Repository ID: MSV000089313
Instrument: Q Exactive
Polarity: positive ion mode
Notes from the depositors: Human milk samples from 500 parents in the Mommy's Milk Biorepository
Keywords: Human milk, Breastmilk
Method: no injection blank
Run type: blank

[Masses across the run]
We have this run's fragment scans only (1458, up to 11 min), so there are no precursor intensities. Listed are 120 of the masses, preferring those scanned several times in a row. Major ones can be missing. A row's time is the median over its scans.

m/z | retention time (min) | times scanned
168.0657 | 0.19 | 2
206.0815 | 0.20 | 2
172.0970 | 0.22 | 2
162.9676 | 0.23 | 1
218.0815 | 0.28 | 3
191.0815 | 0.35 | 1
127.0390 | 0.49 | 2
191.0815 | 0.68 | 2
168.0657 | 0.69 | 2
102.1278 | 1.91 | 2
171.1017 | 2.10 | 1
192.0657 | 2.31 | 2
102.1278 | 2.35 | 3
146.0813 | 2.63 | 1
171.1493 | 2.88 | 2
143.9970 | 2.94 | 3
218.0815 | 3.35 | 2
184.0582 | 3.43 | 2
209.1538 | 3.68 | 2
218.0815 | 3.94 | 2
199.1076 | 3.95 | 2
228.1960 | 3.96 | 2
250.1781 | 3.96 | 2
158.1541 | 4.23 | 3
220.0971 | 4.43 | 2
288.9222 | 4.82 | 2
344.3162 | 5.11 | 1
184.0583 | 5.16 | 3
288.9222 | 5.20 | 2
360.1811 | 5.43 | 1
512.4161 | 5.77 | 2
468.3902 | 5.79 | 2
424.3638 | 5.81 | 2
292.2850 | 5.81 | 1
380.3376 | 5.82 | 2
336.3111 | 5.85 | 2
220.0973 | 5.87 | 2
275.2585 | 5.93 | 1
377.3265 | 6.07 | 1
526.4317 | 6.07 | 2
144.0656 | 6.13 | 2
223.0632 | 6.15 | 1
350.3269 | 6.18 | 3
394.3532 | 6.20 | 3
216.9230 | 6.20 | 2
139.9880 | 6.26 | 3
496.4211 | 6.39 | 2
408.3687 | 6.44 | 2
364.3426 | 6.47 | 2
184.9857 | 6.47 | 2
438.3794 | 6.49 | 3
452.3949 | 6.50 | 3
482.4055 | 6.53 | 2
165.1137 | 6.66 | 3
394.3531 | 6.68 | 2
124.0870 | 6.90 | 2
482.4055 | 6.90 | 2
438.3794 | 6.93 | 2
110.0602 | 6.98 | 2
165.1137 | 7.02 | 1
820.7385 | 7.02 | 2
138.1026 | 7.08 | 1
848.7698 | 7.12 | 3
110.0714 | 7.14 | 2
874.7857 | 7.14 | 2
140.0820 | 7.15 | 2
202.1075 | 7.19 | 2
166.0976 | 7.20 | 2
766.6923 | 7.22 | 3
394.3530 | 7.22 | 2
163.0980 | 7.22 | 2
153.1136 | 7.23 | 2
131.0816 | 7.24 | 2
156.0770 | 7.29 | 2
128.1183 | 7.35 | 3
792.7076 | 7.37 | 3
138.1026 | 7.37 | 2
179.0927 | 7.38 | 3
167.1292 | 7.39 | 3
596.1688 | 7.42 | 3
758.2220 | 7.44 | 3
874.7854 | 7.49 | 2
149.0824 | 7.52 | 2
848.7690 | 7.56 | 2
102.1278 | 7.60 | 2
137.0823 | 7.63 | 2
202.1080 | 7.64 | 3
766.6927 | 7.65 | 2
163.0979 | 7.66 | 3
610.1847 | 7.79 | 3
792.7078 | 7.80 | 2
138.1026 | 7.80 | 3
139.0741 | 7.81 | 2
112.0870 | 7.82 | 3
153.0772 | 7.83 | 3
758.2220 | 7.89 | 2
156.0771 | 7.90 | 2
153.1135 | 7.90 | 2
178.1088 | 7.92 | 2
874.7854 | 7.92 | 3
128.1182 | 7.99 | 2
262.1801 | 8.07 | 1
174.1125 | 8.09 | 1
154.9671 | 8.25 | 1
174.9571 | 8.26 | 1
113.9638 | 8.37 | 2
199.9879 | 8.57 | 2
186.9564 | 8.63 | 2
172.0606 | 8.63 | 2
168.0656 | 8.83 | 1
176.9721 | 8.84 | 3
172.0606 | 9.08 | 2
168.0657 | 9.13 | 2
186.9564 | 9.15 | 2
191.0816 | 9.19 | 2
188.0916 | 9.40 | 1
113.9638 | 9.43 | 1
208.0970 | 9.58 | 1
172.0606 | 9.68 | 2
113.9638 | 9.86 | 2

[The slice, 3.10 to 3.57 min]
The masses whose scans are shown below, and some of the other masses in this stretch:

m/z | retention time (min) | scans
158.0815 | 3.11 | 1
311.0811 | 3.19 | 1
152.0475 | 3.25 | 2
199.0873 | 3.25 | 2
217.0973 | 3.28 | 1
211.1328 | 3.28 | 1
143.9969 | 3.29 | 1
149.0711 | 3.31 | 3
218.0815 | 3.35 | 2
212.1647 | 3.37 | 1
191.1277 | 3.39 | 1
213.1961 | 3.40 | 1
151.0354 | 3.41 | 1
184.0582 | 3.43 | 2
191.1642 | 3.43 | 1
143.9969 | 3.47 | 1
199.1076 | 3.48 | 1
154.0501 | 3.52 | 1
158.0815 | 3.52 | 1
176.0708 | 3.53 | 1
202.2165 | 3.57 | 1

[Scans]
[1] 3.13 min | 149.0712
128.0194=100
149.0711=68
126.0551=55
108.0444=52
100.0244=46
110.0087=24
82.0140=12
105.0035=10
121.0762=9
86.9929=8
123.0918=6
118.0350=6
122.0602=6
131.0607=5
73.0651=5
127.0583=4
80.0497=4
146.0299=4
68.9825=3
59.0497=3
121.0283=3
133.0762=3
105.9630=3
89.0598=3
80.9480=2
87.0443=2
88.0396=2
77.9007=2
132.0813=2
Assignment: Best ion formula, uncertain: C8H9N2O+. This scan alone may not settle the call. Some main peaks are unassigned, so the spectrum may be mixed.

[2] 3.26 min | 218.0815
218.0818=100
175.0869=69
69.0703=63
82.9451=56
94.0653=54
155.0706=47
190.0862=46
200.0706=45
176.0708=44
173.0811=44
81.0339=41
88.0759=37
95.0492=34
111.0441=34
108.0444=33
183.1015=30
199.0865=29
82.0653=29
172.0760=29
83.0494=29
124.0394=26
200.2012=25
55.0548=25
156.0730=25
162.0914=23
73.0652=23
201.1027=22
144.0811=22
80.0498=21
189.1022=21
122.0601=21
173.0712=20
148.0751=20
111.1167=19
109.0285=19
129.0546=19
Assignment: Assigned product ions: 200.0706 C12H10NO2+, 190.0862 C11H12NO2+, 176.0708 C10H10NO2+, 95.0492 C6H7O+, 94.0653 C6H8N+, 81.0339 C5H5O+. Best ion formula, uncertain: C12H12NO3+.

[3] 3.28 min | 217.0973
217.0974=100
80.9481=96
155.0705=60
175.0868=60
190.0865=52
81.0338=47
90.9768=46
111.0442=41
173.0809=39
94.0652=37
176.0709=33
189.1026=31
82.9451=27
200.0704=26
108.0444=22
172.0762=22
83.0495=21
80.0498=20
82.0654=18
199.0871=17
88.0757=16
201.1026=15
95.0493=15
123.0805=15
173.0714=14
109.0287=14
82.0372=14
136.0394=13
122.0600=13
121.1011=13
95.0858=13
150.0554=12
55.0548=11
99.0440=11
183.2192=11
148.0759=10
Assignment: Neutral losses: NH3 to 200.0704, HCN to 190.0865, CO to 189.1026, C2H2O to 175.0868. By mass alone: 111.0442 C6H7O2+, 108.0444 C6H6NO+, 94.0652 C6H8N+, 83.0495 C5H7O+, 81.0338 C5H5O+.

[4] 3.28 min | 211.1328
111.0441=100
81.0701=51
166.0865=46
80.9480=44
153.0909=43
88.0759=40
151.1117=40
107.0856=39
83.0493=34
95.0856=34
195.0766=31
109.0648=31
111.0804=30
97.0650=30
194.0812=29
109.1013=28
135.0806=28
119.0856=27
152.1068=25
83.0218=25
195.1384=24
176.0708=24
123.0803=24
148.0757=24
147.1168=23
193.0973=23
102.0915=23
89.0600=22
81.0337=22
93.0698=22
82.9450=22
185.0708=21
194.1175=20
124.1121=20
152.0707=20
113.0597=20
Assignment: Peaks explained: 111.0441 C6H7O2+, 81.0701 C6H9+. The ion is C12H19O3+. Confidence 0.96.

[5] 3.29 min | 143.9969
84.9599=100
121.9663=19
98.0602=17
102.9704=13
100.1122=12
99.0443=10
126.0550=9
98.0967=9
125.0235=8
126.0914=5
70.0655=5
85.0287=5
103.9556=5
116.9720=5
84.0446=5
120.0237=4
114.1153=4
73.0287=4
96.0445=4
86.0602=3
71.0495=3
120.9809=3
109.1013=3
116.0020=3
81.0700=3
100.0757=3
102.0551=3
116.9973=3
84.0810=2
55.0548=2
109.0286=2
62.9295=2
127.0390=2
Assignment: Reads as inorganic or metal-containing ion. This scan alone may not settle the call. Confidence 0.78.

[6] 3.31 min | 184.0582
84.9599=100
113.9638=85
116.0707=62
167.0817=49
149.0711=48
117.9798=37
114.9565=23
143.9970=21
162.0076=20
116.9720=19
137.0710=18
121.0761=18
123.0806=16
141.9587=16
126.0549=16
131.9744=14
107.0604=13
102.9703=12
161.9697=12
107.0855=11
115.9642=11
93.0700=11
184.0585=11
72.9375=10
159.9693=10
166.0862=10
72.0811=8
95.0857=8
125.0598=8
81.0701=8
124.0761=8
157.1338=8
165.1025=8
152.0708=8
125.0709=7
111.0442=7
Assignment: Best ion formula, uncertain: C6H11NNaO4+. This scan alone may not settle the call. Some main peaks are unassigned, so the spectrum may be mixed.

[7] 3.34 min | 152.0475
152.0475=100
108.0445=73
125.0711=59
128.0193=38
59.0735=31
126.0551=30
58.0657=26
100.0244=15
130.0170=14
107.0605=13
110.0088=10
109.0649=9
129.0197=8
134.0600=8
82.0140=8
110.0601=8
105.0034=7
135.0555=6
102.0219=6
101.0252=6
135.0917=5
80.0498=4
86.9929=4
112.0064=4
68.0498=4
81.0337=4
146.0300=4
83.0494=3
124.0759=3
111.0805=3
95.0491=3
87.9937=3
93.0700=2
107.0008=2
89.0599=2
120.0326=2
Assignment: Best ion formula, uncertain: C6H11KNO+. Another ion of the same compound would help confirm this. Some main peaks are unassigned, so the spectrum may be mixed.

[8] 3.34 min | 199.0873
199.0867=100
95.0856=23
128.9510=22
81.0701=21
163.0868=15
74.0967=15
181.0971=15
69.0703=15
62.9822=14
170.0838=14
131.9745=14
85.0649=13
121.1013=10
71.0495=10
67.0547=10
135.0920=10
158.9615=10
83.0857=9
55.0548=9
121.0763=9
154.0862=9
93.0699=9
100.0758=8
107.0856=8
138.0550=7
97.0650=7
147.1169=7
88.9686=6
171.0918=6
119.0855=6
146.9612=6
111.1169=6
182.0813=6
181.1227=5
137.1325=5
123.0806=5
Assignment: Best ion formula, uncertain: C12H11N2O+. This scan alone may not settle the call.

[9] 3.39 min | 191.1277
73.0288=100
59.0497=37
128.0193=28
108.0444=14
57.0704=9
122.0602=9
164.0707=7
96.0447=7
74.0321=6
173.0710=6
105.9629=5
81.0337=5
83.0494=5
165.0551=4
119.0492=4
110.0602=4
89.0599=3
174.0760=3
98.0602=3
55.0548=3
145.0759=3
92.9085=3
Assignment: C9H19O4+; most likely C9H18O4 as [M+H]+. No structure assigned. Confidence 0.80.
Chance of each structure for C9H18O4 [M+H]+: 2-(2-butoxyethoxy)ethyl formate, CCCCOCCOCCOC=O (14%); other (86%)

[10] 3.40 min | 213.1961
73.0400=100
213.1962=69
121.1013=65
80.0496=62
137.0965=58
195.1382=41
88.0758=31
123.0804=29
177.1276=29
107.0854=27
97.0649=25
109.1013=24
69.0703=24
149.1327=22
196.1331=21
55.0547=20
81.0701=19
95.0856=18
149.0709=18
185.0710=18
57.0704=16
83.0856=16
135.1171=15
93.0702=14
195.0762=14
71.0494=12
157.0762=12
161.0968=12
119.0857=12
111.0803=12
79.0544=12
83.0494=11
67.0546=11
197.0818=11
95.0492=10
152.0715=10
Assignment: Best ion formula, uncertain: C12H25N2O+. This spectrum alone may not be enough to confirm it. Confidence 0.72.

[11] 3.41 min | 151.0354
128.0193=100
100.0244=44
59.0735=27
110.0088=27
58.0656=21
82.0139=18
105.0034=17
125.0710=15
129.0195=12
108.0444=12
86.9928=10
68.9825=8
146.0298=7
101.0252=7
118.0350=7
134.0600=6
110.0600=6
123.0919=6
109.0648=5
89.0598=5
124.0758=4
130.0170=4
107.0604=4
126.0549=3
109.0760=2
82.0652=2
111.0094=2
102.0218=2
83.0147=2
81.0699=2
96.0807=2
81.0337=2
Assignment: Likely magnesium adduct ion: MgC5H7N2O2+. This scan alone may not settle the call. Confidence 0.77.

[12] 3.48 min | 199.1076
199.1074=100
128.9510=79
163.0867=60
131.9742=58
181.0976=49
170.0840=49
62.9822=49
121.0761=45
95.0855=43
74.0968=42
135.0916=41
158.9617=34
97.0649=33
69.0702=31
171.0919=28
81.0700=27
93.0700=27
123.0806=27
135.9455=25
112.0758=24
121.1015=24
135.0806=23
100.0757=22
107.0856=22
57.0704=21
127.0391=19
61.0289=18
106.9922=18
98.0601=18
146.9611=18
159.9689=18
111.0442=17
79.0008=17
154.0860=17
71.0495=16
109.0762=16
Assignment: Best ion formula, uncertain: C9H15N2O3+. Confidence 0.66.
Chance of each structure for C9H14N2O3 [M+H]+: Metharbital, CCC1(CC)C(=O)NC(=O)N(C)C1=O (46%); other (54%)

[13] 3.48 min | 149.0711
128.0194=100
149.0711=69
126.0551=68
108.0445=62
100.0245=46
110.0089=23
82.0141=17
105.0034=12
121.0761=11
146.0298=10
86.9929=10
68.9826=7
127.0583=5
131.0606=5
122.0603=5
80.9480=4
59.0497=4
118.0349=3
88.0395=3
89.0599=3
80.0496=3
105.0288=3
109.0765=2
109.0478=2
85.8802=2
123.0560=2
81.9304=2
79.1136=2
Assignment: The ion is C8H9N2O+. This scan alone may not settle the call. Some main peaks are unassigned, so the spectrum may be mixed.

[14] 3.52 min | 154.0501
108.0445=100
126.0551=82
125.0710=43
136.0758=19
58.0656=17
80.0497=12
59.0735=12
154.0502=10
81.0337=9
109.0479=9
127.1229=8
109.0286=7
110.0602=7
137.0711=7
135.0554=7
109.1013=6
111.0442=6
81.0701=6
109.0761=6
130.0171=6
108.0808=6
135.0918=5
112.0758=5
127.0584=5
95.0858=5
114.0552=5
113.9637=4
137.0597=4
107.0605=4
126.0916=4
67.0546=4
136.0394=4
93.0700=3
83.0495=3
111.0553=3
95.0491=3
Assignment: Neutral losses: CO to 126.0551, CH2O2 to 108.0445, C2H2O3 to 80.0497. By mass alone: 126.0551 C6H8NO2+, 109.0286 C6H5O2+, 108.0445 C6H6NO+, 81.0337 C5H5O+, 80.0497 C5H6N+.

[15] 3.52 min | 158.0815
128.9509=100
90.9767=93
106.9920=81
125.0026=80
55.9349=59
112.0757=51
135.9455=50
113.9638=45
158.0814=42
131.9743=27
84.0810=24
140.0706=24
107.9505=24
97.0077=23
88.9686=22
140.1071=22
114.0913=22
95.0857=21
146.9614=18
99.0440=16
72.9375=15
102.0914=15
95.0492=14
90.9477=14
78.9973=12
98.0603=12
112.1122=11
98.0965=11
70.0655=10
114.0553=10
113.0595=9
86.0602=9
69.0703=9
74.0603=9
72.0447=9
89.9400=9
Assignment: The ion is C7H12NO3+. Some main peaks are unassigned, so the spectrum may be mixed.

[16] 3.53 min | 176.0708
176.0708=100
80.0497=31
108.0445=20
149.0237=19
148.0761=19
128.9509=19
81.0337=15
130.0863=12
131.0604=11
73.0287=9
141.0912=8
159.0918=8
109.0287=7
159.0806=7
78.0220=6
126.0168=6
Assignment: Fragment formulas: 148.0761 C9H10NO+, 109.0287 C6H5O2+, 108.0445 C6H6NO+, 81.0337 C5H5O+, 80.0497 C5H6N+, 73.0287 C3H5O2+. C10H10NO2+; most likely C10H9NO2 as [M+H]+. No structure assigned. Confidence 0.86.
Chance of each structure for C10H9NO2 [M+H]+: 1-(furan-3-yl)-N-(furan-3-ylmethyl)methanimine, C(=NCc1ccoc1)c1ccoc1 (9%); 5-(furan-2-ylmethyl)-1H-pyrrole-2-carbaldehyde, O=Cc1ccc(Cc2ccco2)[nH]1 (5%); O=Cc1cccn1Cc1ccco1 (4%); other (82%)

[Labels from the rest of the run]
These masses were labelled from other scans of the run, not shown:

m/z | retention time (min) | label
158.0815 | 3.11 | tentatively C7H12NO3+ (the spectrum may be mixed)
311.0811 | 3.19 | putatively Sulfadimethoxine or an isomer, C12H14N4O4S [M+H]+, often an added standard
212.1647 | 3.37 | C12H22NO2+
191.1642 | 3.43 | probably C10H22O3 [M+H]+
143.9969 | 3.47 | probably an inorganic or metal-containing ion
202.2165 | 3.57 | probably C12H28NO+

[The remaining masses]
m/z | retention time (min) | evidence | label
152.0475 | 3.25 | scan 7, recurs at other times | tentatively C6H11KNO+ (the spectrum may be mixed) (perhaps background, or a peak's tail)
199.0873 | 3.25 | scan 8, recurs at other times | tentatively C12H11N2O+ (perhaps background, or a peak's tail)
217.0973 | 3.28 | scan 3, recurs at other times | unlabelled (perhaps background, or a peak's tail)
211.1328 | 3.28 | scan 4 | C12H19O3+
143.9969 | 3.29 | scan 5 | probably an inorganic or metal-containing ion
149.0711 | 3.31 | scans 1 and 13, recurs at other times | tentatively C8H9N2O+ (the spectrum may be mixed) (perhaps background, or a peak's tail)
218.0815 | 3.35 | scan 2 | tentatively C12H12NO3+
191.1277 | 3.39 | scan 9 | probably C9H18O4 [M+H]+
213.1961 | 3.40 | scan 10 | tentatively C12H25N2O+
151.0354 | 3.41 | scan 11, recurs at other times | probably a magnesium adduct ion (perhaps background, or a peak's tail)
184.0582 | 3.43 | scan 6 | tentatively C6H11NNaO4+ (the spectrum may be mixed)
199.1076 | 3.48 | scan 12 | tentatively C9H15N2O3+
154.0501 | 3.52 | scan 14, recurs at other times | unlabelled (perhaps background, or a peak's tail)
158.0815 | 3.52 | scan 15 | probably C7H12NO3+ (the spectrum may be mixed)
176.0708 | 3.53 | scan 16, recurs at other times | probably C10H9NO2 [M+H]+ (perhaps background, or a peak's tail)